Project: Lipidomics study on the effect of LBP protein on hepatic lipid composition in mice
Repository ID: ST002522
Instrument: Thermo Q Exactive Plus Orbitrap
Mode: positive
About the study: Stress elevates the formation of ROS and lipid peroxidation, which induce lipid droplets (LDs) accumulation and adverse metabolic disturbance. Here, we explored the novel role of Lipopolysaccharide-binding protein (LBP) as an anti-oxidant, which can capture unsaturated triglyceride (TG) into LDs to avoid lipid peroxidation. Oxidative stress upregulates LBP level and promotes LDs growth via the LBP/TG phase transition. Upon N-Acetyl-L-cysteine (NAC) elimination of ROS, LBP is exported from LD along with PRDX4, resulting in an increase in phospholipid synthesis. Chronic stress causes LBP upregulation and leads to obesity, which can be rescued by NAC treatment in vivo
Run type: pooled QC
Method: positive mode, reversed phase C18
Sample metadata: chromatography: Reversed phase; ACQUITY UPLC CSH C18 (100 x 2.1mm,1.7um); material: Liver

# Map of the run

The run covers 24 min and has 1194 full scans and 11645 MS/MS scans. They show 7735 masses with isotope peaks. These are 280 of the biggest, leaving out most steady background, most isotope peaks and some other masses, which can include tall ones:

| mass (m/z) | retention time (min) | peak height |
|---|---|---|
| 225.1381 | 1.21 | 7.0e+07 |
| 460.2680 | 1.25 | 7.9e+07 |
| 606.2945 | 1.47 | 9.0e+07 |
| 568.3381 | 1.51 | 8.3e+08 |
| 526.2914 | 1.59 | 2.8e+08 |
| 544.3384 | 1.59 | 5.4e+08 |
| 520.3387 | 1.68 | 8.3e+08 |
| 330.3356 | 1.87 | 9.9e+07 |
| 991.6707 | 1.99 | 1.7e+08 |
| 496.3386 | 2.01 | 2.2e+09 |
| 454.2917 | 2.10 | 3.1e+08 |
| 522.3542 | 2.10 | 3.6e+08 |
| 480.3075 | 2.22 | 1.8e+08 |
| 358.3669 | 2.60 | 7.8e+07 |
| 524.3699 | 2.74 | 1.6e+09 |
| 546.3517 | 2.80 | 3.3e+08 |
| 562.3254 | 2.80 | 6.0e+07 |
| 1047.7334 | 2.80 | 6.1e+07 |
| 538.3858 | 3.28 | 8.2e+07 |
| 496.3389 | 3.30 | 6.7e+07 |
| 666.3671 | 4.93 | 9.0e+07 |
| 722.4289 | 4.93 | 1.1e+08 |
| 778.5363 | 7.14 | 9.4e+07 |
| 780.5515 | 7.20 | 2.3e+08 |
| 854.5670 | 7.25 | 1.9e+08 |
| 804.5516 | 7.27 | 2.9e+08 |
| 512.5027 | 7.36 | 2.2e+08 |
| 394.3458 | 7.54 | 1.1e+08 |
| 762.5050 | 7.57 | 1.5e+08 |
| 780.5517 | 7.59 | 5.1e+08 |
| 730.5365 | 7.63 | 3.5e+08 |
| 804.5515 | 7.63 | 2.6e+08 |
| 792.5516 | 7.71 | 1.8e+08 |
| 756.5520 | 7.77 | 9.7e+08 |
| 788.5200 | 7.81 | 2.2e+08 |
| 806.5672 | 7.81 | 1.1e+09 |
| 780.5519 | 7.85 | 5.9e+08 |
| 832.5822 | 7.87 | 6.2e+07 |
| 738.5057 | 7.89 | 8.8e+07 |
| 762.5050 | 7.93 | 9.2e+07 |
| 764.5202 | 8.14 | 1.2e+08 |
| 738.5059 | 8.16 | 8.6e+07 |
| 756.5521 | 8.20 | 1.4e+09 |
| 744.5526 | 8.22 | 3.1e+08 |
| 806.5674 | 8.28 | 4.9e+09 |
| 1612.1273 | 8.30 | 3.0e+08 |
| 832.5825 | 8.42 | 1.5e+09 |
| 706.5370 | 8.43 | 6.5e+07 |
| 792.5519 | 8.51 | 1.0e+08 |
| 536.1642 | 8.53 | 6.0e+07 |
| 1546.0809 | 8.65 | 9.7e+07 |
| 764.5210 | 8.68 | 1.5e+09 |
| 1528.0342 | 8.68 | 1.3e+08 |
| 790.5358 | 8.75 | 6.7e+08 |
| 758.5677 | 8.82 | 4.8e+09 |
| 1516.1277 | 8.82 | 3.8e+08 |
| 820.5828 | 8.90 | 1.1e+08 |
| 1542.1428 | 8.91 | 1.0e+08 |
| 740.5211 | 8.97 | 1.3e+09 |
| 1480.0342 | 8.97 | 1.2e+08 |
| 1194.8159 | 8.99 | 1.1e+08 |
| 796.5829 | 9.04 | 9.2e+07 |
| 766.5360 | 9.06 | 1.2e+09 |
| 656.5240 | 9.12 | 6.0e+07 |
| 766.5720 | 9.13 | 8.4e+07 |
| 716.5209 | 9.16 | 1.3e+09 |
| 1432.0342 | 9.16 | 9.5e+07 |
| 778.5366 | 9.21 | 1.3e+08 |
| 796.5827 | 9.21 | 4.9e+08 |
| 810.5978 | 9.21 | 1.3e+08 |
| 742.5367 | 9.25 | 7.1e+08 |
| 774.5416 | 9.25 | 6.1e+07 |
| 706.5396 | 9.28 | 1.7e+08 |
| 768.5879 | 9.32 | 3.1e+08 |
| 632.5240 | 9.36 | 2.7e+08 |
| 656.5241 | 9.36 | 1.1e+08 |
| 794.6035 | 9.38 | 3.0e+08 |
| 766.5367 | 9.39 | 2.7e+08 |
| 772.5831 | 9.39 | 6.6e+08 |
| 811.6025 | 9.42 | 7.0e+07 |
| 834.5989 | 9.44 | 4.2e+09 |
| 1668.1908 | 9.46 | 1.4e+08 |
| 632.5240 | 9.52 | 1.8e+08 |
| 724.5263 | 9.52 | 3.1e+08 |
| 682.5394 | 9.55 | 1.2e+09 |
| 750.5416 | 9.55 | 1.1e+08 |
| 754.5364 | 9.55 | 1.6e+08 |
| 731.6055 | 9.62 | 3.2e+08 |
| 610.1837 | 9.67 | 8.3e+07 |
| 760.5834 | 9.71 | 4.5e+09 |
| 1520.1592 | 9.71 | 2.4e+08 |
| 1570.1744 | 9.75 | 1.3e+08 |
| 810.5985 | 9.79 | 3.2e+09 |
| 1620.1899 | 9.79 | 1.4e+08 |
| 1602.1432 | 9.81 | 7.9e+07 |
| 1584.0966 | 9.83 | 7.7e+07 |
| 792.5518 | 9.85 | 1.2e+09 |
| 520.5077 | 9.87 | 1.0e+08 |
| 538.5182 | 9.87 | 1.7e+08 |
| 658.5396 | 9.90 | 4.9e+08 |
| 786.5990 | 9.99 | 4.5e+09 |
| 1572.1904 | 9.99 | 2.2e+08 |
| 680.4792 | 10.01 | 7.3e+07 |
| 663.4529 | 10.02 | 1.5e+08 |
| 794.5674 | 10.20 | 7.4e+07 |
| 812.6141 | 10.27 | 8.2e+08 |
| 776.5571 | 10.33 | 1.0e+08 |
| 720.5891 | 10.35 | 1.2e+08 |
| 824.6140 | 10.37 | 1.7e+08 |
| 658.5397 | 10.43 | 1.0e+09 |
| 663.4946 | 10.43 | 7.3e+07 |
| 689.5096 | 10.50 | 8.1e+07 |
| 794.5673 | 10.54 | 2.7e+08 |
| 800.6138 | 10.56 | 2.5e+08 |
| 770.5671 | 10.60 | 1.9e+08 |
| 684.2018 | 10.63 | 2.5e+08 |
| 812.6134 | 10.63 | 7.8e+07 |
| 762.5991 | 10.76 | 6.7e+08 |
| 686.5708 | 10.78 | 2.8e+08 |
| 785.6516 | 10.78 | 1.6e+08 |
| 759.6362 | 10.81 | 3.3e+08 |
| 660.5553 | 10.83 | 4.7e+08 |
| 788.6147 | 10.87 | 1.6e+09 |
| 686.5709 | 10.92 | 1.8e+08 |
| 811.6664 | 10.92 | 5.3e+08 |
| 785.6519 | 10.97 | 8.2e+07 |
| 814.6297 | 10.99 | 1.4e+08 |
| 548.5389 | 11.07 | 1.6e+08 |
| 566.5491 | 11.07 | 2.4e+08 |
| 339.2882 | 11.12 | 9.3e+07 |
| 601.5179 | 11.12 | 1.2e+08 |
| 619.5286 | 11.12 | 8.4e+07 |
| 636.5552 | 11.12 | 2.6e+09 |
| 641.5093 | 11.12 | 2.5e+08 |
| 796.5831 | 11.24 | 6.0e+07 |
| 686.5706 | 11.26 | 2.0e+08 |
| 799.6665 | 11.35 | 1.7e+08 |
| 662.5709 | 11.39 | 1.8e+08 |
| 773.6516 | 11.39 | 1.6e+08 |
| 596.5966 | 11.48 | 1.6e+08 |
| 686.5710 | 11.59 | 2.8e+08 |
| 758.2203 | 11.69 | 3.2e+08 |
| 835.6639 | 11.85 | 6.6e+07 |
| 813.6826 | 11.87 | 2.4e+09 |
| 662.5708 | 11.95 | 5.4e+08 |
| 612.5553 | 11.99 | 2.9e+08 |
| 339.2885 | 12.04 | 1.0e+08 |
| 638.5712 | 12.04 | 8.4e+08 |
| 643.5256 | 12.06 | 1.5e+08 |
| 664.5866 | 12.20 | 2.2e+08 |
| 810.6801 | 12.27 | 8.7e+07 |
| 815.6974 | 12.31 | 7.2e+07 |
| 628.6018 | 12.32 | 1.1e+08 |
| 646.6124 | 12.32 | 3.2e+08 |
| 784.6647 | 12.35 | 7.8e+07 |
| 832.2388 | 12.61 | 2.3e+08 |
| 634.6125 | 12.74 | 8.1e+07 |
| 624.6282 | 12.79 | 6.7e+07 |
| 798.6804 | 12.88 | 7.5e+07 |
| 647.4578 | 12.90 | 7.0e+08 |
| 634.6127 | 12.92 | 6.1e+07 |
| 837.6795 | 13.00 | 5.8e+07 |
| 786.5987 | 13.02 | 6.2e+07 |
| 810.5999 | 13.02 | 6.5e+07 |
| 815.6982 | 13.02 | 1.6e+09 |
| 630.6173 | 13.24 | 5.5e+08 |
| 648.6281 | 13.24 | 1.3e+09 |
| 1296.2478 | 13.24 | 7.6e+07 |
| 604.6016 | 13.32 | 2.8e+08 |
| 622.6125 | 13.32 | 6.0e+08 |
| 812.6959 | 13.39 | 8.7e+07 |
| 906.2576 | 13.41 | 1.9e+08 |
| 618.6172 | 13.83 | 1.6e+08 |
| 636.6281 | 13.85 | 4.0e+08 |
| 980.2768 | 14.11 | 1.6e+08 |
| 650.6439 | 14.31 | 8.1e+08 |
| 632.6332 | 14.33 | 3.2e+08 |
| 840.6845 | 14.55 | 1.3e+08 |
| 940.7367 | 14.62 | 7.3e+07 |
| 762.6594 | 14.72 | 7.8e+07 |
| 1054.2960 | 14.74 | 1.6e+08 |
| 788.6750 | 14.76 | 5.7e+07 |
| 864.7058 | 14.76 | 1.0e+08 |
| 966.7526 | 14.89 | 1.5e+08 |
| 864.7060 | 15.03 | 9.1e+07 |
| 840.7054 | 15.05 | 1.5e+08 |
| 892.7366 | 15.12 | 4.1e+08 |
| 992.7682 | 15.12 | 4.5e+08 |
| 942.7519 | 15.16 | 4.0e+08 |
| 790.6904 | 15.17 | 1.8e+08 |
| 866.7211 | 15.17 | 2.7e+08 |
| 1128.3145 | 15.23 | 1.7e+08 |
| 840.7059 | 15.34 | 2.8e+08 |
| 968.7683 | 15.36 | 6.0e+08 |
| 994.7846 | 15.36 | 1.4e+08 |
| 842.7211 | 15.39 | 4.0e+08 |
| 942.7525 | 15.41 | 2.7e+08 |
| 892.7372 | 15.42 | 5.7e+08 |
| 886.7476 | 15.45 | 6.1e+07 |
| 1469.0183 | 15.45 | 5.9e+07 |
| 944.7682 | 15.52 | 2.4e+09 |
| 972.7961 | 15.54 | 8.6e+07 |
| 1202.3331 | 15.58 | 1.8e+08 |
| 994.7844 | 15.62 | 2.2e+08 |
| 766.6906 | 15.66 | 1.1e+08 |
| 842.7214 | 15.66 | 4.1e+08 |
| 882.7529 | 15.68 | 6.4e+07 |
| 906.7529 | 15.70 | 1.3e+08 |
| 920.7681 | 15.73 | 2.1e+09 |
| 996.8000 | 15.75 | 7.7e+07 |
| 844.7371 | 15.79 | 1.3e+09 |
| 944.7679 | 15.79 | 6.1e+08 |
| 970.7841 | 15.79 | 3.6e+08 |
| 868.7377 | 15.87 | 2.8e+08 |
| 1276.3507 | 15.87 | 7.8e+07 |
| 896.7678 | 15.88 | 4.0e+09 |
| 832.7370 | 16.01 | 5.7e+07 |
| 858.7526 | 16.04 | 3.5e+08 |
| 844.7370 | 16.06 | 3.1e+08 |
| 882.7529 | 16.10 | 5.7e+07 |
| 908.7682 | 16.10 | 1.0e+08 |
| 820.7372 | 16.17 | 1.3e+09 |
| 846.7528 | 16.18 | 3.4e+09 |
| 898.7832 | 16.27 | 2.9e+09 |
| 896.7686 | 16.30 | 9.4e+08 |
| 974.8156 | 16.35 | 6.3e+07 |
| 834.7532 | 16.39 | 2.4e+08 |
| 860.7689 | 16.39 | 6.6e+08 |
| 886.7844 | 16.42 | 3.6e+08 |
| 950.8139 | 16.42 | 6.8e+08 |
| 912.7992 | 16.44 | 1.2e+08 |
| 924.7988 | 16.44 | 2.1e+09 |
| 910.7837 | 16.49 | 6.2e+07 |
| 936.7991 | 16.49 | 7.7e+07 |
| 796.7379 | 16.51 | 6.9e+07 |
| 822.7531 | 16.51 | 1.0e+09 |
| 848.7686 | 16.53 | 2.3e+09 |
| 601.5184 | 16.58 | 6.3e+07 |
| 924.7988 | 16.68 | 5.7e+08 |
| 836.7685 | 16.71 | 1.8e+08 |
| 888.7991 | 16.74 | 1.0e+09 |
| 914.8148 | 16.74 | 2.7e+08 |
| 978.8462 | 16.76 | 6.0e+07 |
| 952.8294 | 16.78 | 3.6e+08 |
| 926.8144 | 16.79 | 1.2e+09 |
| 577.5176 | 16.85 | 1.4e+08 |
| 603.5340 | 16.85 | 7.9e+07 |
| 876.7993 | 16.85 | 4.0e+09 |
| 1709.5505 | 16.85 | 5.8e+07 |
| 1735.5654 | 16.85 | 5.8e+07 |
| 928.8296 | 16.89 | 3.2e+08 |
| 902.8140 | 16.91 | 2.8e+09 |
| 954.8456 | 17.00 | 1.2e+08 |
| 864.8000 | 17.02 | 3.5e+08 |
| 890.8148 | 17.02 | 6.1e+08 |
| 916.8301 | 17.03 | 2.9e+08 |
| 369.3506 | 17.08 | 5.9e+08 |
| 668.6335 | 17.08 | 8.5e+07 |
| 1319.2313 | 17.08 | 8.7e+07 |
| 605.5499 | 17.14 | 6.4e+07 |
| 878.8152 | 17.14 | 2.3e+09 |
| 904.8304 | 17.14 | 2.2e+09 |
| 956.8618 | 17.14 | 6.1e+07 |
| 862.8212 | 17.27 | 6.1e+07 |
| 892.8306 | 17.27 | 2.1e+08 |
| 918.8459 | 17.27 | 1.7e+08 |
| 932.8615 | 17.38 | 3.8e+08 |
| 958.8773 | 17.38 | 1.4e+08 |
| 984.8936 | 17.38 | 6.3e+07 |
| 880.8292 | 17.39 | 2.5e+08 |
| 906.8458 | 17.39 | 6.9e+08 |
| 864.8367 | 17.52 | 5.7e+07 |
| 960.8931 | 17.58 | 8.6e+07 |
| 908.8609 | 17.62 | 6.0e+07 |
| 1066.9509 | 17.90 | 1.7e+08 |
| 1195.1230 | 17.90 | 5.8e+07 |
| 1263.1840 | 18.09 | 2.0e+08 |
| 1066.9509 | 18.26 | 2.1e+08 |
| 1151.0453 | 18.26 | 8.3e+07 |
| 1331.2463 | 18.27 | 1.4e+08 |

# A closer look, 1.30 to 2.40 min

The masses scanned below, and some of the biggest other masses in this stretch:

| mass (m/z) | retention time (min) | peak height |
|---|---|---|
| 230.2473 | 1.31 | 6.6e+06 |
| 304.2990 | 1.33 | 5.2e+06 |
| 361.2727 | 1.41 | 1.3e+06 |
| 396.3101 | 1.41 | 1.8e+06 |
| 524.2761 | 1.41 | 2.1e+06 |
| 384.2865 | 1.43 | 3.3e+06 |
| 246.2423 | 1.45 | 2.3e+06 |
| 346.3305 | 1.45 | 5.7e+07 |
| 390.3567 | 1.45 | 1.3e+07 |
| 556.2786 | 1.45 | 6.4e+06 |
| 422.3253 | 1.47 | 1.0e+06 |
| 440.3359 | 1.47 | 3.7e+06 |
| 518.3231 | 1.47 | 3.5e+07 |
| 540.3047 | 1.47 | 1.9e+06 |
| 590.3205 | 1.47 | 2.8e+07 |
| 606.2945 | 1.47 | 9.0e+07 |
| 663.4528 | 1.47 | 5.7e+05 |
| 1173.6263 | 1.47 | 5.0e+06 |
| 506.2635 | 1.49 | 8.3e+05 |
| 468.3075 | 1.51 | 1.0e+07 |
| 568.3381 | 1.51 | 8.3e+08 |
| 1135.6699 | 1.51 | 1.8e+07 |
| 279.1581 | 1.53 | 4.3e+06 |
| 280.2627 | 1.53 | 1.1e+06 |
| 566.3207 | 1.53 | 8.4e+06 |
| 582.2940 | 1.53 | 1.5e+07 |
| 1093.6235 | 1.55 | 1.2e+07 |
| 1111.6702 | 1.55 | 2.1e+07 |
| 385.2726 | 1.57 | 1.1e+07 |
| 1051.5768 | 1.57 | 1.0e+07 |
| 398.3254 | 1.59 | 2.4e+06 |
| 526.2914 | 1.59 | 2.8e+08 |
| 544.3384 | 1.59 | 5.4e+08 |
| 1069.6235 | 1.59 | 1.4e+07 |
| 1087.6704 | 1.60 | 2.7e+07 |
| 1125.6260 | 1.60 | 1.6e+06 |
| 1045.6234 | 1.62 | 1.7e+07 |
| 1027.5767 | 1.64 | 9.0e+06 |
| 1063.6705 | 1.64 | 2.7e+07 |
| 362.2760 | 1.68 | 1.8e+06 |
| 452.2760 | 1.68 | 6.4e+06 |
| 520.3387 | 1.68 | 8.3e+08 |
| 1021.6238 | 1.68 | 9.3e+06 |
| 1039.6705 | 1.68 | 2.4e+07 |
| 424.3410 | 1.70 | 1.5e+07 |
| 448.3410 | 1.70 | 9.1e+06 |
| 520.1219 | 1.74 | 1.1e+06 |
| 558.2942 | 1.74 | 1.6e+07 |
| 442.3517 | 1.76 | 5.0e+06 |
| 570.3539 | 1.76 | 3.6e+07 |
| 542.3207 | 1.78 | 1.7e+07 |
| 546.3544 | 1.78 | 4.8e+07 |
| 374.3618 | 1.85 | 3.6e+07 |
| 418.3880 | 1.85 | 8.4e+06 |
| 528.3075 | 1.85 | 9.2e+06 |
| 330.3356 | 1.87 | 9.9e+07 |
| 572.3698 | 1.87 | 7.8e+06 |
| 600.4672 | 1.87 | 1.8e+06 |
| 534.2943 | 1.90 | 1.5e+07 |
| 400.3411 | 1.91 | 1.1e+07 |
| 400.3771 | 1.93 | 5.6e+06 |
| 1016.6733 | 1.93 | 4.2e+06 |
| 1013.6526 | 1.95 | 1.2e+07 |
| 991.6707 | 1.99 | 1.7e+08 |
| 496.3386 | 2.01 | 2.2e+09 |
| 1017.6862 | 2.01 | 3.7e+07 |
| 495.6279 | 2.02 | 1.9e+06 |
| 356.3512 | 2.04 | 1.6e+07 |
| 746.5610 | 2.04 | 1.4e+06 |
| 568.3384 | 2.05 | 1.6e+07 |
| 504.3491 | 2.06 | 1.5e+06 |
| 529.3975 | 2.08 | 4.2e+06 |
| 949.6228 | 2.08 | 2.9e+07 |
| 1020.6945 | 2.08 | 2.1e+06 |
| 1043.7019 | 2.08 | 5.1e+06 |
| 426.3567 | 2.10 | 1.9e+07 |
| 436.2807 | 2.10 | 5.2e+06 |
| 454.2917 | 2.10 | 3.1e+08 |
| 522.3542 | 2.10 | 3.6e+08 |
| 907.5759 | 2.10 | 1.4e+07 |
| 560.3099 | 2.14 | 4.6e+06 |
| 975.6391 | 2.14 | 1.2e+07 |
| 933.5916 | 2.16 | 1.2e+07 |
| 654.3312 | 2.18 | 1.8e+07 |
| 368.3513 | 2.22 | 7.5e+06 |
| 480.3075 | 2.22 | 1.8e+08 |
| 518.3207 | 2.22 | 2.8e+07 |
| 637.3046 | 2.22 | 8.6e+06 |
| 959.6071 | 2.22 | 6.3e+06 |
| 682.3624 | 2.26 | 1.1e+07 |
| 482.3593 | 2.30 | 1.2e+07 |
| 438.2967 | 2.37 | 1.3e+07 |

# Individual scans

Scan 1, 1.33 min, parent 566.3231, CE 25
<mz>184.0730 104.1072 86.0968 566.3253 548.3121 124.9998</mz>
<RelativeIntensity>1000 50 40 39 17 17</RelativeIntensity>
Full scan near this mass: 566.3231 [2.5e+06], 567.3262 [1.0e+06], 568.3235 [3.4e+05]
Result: A weak lead: PC 22:5, C30H50NO8P, [M+H-H2O]+.

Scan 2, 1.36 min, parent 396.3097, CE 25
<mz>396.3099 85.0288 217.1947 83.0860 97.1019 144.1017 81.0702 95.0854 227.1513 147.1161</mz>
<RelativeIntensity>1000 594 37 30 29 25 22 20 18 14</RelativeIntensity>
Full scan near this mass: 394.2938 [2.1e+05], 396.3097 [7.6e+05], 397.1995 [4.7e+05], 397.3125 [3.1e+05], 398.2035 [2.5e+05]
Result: acylcarnitine; CAR 16:2; C23H41NO4; [M+H]+.

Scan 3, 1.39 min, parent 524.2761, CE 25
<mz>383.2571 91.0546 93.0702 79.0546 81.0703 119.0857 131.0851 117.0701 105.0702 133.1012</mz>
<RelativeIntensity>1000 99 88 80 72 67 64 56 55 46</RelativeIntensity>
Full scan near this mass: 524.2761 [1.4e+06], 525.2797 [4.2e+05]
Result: Fragments: 93.0702 C7H9+, 91.0546 C7H7+. Formula only (level 4): C27H42NO7P, [M+H]+.

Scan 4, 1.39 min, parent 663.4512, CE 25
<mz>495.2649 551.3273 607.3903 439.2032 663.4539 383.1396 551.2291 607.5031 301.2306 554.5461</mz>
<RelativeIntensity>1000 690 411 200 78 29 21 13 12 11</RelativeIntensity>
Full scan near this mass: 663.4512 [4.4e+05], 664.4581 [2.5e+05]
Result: Tris(2,4-di-tert-butylphenyl)phosphate, C42H63O4P, [M+H]+, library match (level 2). SMILES CC(C)(C)c1cc(C(C)(C)C)ccc1OP(=O)(Oc1ccc(C(C)(C)C)cc1C(C)(C)C)Oc1ccc(C(C)(C)C)cc1C(C)(C)C

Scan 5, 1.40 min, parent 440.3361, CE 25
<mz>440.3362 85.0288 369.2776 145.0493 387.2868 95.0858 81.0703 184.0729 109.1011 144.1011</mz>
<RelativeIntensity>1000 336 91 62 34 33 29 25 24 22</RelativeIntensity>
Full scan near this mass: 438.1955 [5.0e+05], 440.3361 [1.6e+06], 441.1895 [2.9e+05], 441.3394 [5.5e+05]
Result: [M+H]+ of CAR 18:2;O, C25H45NO5 (rule-based lipid annotation).

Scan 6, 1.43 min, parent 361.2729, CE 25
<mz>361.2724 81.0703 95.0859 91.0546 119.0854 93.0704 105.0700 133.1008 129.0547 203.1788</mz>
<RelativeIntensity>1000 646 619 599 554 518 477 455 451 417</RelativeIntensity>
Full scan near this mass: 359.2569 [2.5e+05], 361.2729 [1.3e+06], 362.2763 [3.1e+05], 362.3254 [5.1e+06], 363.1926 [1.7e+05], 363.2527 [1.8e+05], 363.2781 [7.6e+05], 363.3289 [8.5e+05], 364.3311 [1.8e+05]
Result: Ion formula C23H37O3+; adduct and structure open.

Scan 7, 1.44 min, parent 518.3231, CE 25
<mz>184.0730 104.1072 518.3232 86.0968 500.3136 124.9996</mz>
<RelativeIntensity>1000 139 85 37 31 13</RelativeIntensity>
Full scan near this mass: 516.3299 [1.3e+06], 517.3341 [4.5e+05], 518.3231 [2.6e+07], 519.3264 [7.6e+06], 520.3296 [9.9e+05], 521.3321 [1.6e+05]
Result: Fragments: 184.0730 C5H15NO4P+, 104.1072 C5H14NO+. lysophosphatidylcholine; LPC 18:3; C26H48NO7P; [M+H]+.

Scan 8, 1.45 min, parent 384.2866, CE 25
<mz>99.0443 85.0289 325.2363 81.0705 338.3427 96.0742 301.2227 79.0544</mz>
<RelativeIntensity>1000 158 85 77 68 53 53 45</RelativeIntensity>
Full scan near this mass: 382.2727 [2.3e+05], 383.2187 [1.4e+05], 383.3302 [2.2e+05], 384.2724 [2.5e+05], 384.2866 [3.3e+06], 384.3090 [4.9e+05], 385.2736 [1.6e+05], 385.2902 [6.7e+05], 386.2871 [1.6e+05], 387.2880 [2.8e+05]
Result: [M+K]+ of C20H43NO3; a weak lead is 2-[2-(2-hydroxyethoxy)ethyl-tetradecylamino]ethanol, CCCCCCCCCCCCCCN(CCO)CCOCCO or something close to it. This ion alone may not settle the call.

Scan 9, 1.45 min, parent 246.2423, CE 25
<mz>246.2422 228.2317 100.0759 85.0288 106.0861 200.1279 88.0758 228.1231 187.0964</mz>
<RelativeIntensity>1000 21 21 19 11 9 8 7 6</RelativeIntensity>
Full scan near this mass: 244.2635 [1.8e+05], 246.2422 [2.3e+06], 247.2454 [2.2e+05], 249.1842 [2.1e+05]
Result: Ion formula C14H32NO2+; adduct and structure open.

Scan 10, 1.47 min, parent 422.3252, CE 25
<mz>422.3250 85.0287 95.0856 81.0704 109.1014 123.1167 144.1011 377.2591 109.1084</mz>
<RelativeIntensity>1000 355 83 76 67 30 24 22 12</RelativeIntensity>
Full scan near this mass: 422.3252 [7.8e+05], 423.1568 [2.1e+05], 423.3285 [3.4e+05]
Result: Comes out with scan 5, and the two masses fit one molecule, C25H45NO5, as [M+H]+ there and [M+H-H2O]+ here. So this ion is probably C25H44NO4+.

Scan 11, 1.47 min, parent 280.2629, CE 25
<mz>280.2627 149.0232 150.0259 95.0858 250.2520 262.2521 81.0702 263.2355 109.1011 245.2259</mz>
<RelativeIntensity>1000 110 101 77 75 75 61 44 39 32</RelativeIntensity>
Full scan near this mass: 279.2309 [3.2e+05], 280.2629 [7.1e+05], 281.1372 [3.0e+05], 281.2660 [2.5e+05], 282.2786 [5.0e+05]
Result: Tentative composition C18H34NO+.

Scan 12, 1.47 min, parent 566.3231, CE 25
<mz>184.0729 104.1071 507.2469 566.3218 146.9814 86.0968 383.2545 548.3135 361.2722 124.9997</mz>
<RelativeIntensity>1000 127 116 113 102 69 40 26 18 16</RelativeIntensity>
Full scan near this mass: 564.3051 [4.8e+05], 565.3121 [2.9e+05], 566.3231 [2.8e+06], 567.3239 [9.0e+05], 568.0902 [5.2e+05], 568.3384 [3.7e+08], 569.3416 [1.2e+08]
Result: Ion formula C28H50NNaO7P+; adduct and structure open.

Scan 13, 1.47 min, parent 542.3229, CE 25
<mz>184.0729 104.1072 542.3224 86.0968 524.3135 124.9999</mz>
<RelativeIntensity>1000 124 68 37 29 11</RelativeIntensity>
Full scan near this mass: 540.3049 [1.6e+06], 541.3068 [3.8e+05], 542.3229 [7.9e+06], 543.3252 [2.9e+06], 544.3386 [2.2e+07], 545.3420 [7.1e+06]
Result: Fragments are those of a lysophosphatidylcholine. Mass fits LPC 20:5, C28H48NO7P, as [M+H]+.

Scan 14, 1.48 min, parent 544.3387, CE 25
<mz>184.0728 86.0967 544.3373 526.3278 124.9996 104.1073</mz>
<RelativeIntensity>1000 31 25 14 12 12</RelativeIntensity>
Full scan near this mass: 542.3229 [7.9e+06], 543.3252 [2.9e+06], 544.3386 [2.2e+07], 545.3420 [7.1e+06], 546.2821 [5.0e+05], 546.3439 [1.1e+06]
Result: Appears at about the same time as scan 12, and the two masses fit one molecule, C28H50NO7P, as [M+Na]+ there and [M+H]+ here. The ion is then C28H51NO7P+.

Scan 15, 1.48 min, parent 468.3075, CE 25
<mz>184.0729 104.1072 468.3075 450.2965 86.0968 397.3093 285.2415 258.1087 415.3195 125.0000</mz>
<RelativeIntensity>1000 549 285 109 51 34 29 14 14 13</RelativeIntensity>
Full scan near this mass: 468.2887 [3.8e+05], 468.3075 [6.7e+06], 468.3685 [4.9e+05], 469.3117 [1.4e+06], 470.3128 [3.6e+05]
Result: Fragments are those of a lysophosphatidylcholine. Mass fits LPC 14:0, C22H46NO7P, as [M+H]+.

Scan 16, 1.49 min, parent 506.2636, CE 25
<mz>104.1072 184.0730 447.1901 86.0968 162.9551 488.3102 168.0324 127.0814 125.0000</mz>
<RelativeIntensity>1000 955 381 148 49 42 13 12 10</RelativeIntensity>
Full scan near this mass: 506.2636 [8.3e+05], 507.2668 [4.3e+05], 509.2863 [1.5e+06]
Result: Elutes with scan 15, and the two masses fit one molecule, C22H46NO7P, as [M+H]+ there and [M+K]+ here. Fragments: 447.1901 C19H37KO7P+, 104.1072 C5H14NO+. A weak lead: LPC 14:0, C22H46NO7P, [M+K]+.

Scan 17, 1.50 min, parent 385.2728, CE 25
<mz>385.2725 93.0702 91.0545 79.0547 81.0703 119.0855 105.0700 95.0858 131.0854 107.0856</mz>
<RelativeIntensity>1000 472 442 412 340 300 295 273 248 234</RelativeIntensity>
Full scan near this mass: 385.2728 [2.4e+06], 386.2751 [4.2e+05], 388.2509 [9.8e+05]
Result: Ion formula C25H37O3+; adduct and structure open.

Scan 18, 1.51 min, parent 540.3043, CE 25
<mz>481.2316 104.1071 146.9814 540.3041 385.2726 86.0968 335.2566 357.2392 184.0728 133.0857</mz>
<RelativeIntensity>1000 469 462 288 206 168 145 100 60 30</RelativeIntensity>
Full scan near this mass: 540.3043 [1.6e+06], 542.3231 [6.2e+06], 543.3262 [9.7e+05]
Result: Appears at about the same time as scan 7, and the two masses fit one molecule, C26H48NO7P, as [M+H]+ there and [M+Na]+ here. Fragment formulas: 481.2316 C23H39NaO7P+, 335.2566 C19H36NaO3+, 146.9814 C2H5NaO4P+, 104.1071 C5H14NO+, 86.0968 C5H12N+. A weak lead: LPC 18:3, C26H48NO7P, [M+Na]+.

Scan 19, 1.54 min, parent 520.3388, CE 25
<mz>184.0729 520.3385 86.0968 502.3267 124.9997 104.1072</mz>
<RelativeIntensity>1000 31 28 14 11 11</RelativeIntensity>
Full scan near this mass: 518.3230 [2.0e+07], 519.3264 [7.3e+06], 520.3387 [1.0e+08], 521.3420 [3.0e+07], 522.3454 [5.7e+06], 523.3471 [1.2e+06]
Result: Ion formula C26H51NO7P+; adduct and structure open. Class: Glycerophospholipids.

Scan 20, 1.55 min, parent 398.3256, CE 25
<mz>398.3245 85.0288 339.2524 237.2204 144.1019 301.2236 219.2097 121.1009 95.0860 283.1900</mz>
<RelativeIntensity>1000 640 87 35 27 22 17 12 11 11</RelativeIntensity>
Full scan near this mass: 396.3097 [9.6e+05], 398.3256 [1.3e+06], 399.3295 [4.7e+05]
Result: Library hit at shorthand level: CAR 16:1 | C23H43NO4 | [M+H]+.

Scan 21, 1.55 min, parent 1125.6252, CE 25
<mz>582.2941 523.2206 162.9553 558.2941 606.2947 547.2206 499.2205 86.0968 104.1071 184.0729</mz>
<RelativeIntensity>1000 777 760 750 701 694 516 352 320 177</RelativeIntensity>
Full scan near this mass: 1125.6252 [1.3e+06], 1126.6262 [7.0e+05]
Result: Comes out with scan 14, and the two masses fit one molecule, C28H50NO7P, as [M+H]+ there and [2M+K]+ here. From this scan alone: By mass alone: 104.1071 C5H14NO+, 86.0968 C5H12N+.

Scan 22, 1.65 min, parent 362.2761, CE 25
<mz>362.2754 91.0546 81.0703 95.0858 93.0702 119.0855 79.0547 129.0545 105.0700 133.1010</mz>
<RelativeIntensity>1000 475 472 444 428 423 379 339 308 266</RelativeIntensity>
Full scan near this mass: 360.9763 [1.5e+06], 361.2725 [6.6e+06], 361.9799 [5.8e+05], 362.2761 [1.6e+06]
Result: A weak lead: MG 20:4, C23H38O4, [M+H-H2O]+. What was isolated is the M+1 isotope of that ion.

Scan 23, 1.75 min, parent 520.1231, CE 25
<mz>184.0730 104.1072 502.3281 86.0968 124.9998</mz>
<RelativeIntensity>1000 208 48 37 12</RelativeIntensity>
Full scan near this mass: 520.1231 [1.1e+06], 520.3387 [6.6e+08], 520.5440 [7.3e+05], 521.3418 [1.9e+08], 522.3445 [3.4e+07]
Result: Candidate ion formulas, none certain: C27H22NO10+, score 0.54. By mass alone: 104.1072 C5H14NO+. The spectrum may be mixed.

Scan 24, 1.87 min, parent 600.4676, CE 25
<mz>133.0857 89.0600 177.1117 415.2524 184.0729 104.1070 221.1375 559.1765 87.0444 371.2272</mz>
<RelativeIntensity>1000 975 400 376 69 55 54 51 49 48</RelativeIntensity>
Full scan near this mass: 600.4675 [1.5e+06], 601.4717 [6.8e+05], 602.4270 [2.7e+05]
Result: [M+NH4]+ of C30H62O10; probably Polidocanol, CCCCCCCCCCCCOCCOCCOCCOCCOCCOCCOCCOCCOCCO or a near isomer.

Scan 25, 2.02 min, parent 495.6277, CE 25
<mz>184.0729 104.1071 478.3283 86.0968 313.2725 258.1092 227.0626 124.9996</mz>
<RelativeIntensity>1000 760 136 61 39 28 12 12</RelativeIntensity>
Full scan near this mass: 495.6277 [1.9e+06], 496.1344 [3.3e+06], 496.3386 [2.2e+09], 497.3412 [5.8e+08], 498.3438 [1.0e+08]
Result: By mass alone: 104.1071 C5H14NO+, 86.0968 C5H12N+. The spectrum may be mixed.

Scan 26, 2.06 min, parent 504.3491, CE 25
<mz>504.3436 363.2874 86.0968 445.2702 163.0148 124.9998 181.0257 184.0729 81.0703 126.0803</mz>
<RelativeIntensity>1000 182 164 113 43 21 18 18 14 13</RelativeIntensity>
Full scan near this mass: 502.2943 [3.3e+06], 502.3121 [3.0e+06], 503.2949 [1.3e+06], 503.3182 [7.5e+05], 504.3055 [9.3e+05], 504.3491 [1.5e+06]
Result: By mass alone: 86.0968 C5H12N+, 81.0703 C6H9+.

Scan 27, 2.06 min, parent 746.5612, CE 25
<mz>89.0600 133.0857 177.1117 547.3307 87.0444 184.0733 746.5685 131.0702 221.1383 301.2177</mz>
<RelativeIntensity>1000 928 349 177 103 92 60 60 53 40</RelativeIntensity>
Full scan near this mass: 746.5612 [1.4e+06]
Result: Tentative composition C37H80NO13+. Class: Organooxygen compounds.
Ranked candidates for C37H76O13 [M+NH4]+:
0.16 CCCCCCCCCCCCCOCCOCCOCCOCCOCCOCCOCCOCCOCCOCCOCCOCCO
0.06 CCCCCCCCCCCC(C)OCCOCCOCCOCCOCCOCCOCCOCCOCCOCCOCCOCCO (in silico)
0.78 not listed

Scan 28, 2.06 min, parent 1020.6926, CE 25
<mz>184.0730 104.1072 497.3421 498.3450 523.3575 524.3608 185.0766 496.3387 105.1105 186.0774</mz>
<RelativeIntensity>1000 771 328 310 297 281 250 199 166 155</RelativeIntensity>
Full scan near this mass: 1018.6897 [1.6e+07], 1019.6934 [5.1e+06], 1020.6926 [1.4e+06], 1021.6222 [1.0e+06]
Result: By mass alone: 104.1072 C5H14NO+.

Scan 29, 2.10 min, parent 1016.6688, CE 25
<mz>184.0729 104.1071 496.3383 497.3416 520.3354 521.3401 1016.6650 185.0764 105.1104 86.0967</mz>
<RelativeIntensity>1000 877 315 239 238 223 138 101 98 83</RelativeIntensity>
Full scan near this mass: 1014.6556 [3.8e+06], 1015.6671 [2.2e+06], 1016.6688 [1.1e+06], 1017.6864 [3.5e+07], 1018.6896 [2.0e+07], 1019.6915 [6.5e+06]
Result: By mass alone: 104.1071 C5H14NO+, 86.0967 C5H12N+.

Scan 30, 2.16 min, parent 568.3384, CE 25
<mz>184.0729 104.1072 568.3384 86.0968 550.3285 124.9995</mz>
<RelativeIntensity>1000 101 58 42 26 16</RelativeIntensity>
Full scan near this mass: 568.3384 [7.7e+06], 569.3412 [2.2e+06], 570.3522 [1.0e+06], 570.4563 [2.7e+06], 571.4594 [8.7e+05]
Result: Assigned product ions: 184.0729 C5H15NO4P+, 104.1072 C5H14NO+, 86.0968 C5H12N+. LPC 22:6, C30H50NO7P, [M+H]+; lysophosphatidylcholine by its class-specific fragments.

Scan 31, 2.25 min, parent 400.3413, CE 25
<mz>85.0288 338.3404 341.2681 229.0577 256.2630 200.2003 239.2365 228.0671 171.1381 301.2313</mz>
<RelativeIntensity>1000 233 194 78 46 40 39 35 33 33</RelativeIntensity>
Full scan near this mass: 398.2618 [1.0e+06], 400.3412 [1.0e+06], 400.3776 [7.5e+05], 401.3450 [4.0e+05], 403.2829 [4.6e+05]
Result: acylcarnitine; CAR 16:0; C23H45NO4; [M+H]+.

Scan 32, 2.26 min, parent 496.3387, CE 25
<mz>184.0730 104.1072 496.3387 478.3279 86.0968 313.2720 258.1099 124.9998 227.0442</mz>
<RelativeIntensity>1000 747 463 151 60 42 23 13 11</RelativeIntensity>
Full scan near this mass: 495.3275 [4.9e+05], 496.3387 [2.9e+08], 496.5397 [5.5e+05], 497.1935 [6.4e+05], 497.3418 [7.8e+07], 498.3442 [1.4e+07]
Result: Level 3: LPC 16:0 | C24H50NO7P | [M+H]+.

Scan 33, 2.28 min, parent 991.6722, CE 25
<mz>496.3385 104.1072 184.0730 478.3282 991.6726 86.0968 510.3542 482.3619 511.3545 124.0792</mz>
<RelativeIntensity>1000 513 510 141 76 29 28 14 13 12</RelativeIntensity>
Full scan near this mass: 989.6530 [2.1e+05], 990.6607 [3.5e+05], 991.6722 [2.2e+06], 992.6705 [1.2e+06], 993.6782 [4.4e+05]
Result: Elutes with scan 32, and the two masses fit one molecule, C24H50NO7P, as [M+H]+ there and [2M+H]+ here. The ion is then C48H101N2O14P2+.

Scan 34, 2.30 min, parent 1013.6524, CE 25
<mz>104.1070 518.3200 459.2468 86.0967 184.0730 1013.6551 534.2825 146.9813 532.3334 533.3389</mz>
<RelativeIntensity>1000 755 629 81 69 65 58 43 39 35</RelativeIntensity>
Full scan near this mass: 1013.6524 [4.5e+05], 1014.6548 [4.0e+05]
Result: Appears at about the same time as scan 32, and together they fit one molecule, C24H50NO7P, as [M+H]+ there and [2M+Na]+ here. That would make the ion C48H100N2NaO14P2+.

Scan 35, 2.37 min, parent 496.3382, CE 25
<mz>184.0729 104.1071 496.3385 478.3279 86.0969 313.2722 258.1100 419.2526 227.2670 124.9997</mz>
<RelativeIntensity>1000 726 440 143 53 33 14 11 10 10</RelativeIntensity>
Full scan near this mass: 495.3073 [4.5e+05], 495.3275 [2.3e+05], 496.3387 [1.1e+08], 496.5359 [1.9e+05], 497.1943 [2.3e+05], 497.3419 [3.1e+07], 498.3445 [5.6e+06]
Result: Fragments are those of a lysophosphatidylcholine. Mass fits LPC 16:0, C24H50NO7P, as [M+H]+.

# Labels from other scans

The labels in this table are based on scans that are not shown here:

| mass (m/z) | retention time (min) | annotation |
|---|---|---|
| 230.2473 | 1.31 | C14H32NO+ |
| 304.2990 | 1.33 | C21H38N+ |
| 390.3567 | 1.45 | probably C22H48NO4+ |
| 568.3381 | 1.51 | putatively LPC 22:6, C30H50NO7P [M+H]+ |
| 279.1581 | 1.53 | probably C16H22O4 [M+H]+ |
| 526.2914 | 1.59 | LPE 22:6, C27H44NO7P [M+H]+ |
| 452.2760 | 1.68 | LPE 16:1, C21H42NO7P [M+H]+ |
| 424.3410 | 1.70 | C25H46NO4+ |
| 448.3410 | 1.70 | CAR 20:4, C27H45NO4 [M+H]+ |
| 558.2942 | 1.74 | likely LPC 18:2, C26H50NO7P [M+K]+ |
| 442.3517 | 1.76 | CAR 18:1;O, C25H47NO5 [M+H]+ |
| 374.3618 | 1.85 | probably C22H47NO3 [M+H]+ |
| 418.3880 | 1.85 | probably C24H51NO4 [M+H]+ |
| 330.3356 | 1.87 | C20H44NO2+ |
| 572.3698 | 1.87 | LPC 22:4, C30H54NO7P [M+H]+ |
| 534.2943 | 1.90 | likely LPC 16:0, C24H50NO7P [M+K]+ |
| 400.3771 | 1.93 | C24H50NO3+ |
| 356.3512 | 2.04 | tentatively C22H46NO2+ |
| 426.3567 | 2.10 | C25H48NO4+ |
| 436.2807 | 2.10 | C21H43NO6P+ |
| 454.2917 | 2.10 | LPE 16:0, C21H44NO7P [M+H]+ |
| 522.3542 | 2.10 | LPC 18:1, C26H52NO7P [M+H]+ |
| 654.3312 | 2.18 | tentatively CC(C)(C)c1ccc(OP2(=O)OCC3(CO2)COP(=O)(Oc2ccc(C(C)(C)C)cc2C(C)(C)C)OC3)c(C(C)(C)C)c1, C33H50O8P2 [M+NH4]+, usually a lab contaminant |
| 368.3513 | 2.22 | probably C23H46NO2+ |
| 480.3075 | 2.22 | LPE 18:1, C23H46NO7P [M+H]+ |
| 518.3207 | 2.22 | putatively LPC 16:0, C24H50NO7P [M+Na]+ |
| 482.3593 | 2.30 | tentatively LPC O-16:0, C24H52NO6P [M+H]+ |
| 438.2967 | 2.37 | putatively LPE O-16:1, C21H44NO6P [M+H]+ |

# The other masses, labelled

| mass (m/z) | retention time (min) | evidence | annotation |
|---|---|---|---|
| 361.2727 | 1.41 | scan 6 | C23H37O3+ |
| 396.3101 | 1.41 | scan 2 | CAR 16:2, C23H41NO4 [M+H]+ |
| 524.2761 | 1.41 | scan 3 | probably C27H42NO7P [M+H]+ |
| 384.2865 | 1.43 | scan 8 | tentatively 2-[2-(2-hydroxyethoxy)ethyl-tetradecylamino]ethanol or an isomer, C20H43NO3 [M+K]+, usually a lab contaminant |
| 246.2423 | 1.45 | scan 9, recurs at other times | C14H32NO2+ (perhaps background, or a peak's tail) |
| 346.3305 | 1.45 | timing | probably [M+H]+ of the molecule that gives 384.2865 (C20H43NO3), usually a lab contaminant |
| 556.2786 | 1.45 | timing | probably [M+K]+ of the molecule that gives 518.3231 (LPC 18:3) |
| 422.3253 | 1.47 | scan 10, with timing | probably [M+H-H2O]+ of the molecule that gives 440.3359 (CAR 18:2;O) |
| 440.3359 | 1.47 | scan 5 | CAR 18:2;O, C25H45NO5 [M+H]+ |
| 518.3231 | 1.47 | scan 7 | LPC 18:3, C26H48NO7P [M+H]+ |
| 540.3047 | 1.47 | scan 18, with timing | probably [M+Na]+ of the molecule that gives 518.3231 (LPC 18:3) |
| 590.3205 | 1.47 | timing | probably [M+Na]+ of the molecule that gives 568.3381 (putatively LPC 22:6) |
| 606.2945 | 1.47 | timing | probably [M+K]+ of the molecule that gives 568.3381 (putatively LPC 22:6) |
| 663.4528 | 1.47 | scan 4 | putatively Tris(2,4-di-tert-butylphenyl)phosphate, C42H63O4P [M+H]+, usually a lab contaminant |
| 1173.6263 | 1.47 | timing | probably [2M+K]+ of the molecule that gives 568.3381 (putatively LPC 22:6) |
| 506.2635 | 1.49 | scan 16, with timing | probably [M+K]+ of the molecule that gives 468.3075 (LPC 14:0) |
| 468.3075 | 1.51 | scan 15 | LPC 14:0, C22H46NO7P [M+H]+ |
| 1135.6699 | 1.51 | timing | probably [2M+H]+ of the molecule that gives 568.3381 (putatively LPC 22:6) |
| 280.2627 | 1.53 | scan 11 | tentatively C18H34NO+ |
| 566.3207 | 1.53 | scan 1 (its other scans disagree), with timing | tentatively PC 22:5, C30H50NO8P [M+H-H2O]+, though it may just be [M+Na]+ of the molecule that gives 544.3384 (C28H50NO7P) |
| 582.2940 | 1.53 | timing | probably [M+K]+ of the molecule that gives 544.3384 (C28H50NO7P) |
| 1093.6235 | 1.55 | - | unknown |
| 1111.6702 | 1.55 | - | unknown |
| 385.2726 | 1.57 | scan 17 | C25H37O3+ |
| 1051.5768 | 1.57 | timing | probably [2M+H]+ of the molecule that gives 526.2914 (LPE 22:6) |
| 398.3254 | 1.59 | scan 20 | putatively CAR 16:1, C23H43NO4 [M+H]+ |
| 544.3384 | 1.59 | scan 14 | probably C28H50NO7P [M+H]+ |
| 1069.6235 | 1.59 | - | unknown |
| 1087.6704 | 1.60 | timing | probably [2M+H]+ of the molecule that gives 544.3384 (C28H50NO7P) |
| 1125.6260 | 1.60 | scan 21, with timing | probably [2M+K]+ of the molecule that gives 544.3384 (C28H50NO7P) |
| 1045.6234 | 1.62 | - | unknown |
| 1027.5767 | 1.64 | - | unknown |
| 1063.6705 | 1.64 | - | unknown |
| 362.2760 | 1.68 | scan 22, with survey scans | probably an isotope peak of 361.2726 |
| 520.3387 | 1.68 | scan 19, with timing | probably [M+H]+ of the molecule that gives 558.2942 (likely LPC 18:2) |
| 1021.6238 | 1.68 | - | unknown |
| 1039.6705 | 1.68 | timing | probably [2M+H]+ of the molecule that gives 558.2942 (likely LPC 18:2) |
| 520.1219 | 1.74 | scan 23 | unknown |
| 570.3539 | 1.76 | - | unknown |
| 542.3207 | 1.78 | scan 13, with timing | LPC 20:5, C28H48NO7P [M+H]+, though it may just be [M+Na]+ of the molecule that gives 558.2942 (likely LPC 18:2) |
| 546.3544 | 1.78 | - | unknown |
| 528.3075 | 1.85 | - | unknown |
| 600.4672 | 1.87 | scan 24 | likely Polidocanol or an isomer, C30H62O10 [M+NH4]+, usually a lab contaminant |
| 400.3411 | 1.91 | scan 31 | CAR 16:0, C23H45NO4 [M+H]+ |
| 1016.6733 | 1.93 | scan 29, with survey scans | probably an isotope peak of 1015.6689 |
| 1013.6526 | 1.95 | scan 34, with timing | probably [2M+Na]+ of the molecule that gives 496.3386 (LPC 16:0) |
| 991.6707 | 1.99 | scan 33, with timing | probably [2M+H]+ of the molecule that gives 496.3386 (LPC 16:0) |
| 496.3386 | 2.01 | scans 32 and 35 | LPC 16:0, C24H50NO7P [M+H]+ |
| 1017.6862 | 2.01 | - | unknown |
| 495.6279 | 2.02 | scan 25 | unknown |
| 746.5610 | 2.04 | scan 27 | tentatively C37H80NO13+ |
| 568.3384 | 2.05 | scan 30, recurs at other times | LPC 22:6, C30H50NO7P [M+H]+ (perhaps background, or a peak's tail) |
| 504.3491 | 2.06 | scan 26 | unknown |
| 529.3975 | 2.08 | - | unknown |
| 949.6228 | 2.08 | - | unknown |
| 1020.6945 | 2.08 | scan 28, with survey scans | probably an isotope peak of 1017.6862 |
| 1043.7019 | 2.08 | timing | probably [2M+H]+ of the molecule that gives 522.3542 (LPC 18:1) |
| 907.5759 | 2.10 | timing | probably [2M+H]+ of the molecule that gives 454.2917 (LPE 16:0) |
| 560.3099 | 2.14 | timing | probably [M+K]+ of the molecule that gives 522.3542 (LPC 18:1) |
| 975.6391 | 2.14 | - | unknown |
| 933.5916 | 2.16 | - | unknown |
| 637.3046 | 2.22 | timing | probably [M+H]+ of the molecule that gives 654.3312 (C33H50O8P2), usually a lab contaminant |
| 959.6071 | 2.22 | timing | probably [2M+H]+ of the molecule that gives 480.3075 (LPE 18:1) |
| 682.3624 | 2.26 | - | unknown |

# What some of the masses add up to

- At 1.43 min, 2 masses probably come from one molecule, tentatively 2-[2-(2-hydroxyethoxy)ethyl-tetradecylamino]ethanol or an isomer (C20H43NO3), usually a lab contaminant: 384.2865 [M+K]+ and 346.3305 [M+H]+.
- At 1.47 min, 3 masses probably come from one molecule, LPC 18:3 (C26H48NO7P): 518.3231 [M+H]+, 540.3047 [M+Na]+ and 556.2786 [M+K]+.
- At 1.47 min, 2 masses probably come from one molecule, CAR 18:2;O (C25H45NO5): 440.3359 [M+H]+ and 422.3253 [M+H-H2O]+.
- At 1.51 min, 2 masses probably come from one molecule, LPC 14:0 (C22H46NO7P): 468.3075 [M+H]+ and 506.2635 [M+K]+.
- At 1.51 min, 5 masses probably come from one molecule, putatively LPC 22:6 (C30H50NO7P): 568.3381 [M+H]+, 590.3205 [M+Na]+, 606.2945 [M+K]+, 1135.6699 [2M+H]+ and 1173.6263 [2M+K]+.
- At 1.59 min, 2 masses probably come from one molecule, LPE 22:6 (C27H44NO7P): 526.2914 [M+H]+ and 1051.5768 [2M+H]+.
- At 1.59 min, 4 masses probably come from one molecule, C28H50NO7P: 544.3384 [M+H]+, 582.2940 [M+K]+, 1087.6704 [2M+H]+ and 1125.6260 [2M+K]+.
- At 1.74 min, 3 masses probably come from one molecule, likely LPC 18:2 (C26H50NO7P): 558.2942 [M+K]+, 520.3387 [M+H]+ and 1039.6705 [2M+H]+.
- At 2.01 min, 3 masses probably come from one molecule, LPC 16:0 (C24H50NO7P): 496.3386 [M+H]+, 991.6707 [2M+H]+ and 1013.6526 [2M+Na]+.
- At 2.10 min, 3 masses probably come from one molecule, LPC 18:1 (C26H52NO7P): 522.3542 [M+H]+, 560.3099 [M+K]+ and 1043.7019 [2M+H]+.
- At 2.10 min, 2 masses probably come from one molecule, LPE 16:0 (C21H44NO7P): 454.2917 [M+H]+ and 907.5759 [2M+H]+.
- At 2.18 min, 2 masses probably come from one molecule, tentatively CC(C)(C)c1ccc(OP2(=O)OCC3(CO2)COP(=O)(Oc2ccc(C(C)(C)C)cc2C(C)(C)C)OC3)c(C(C)(C)C)c1 (C33H50O8P2), usually a lab contaminant: 654.3312 [M+NH4]+ and 637.3046 [M+H]+.
- At 2.22 min, 2 masses probably come from one molecule, LPE 18:1 (C23H46NO7P): 480.3075 [M+H]+ and 959.6071 [2M+H]+.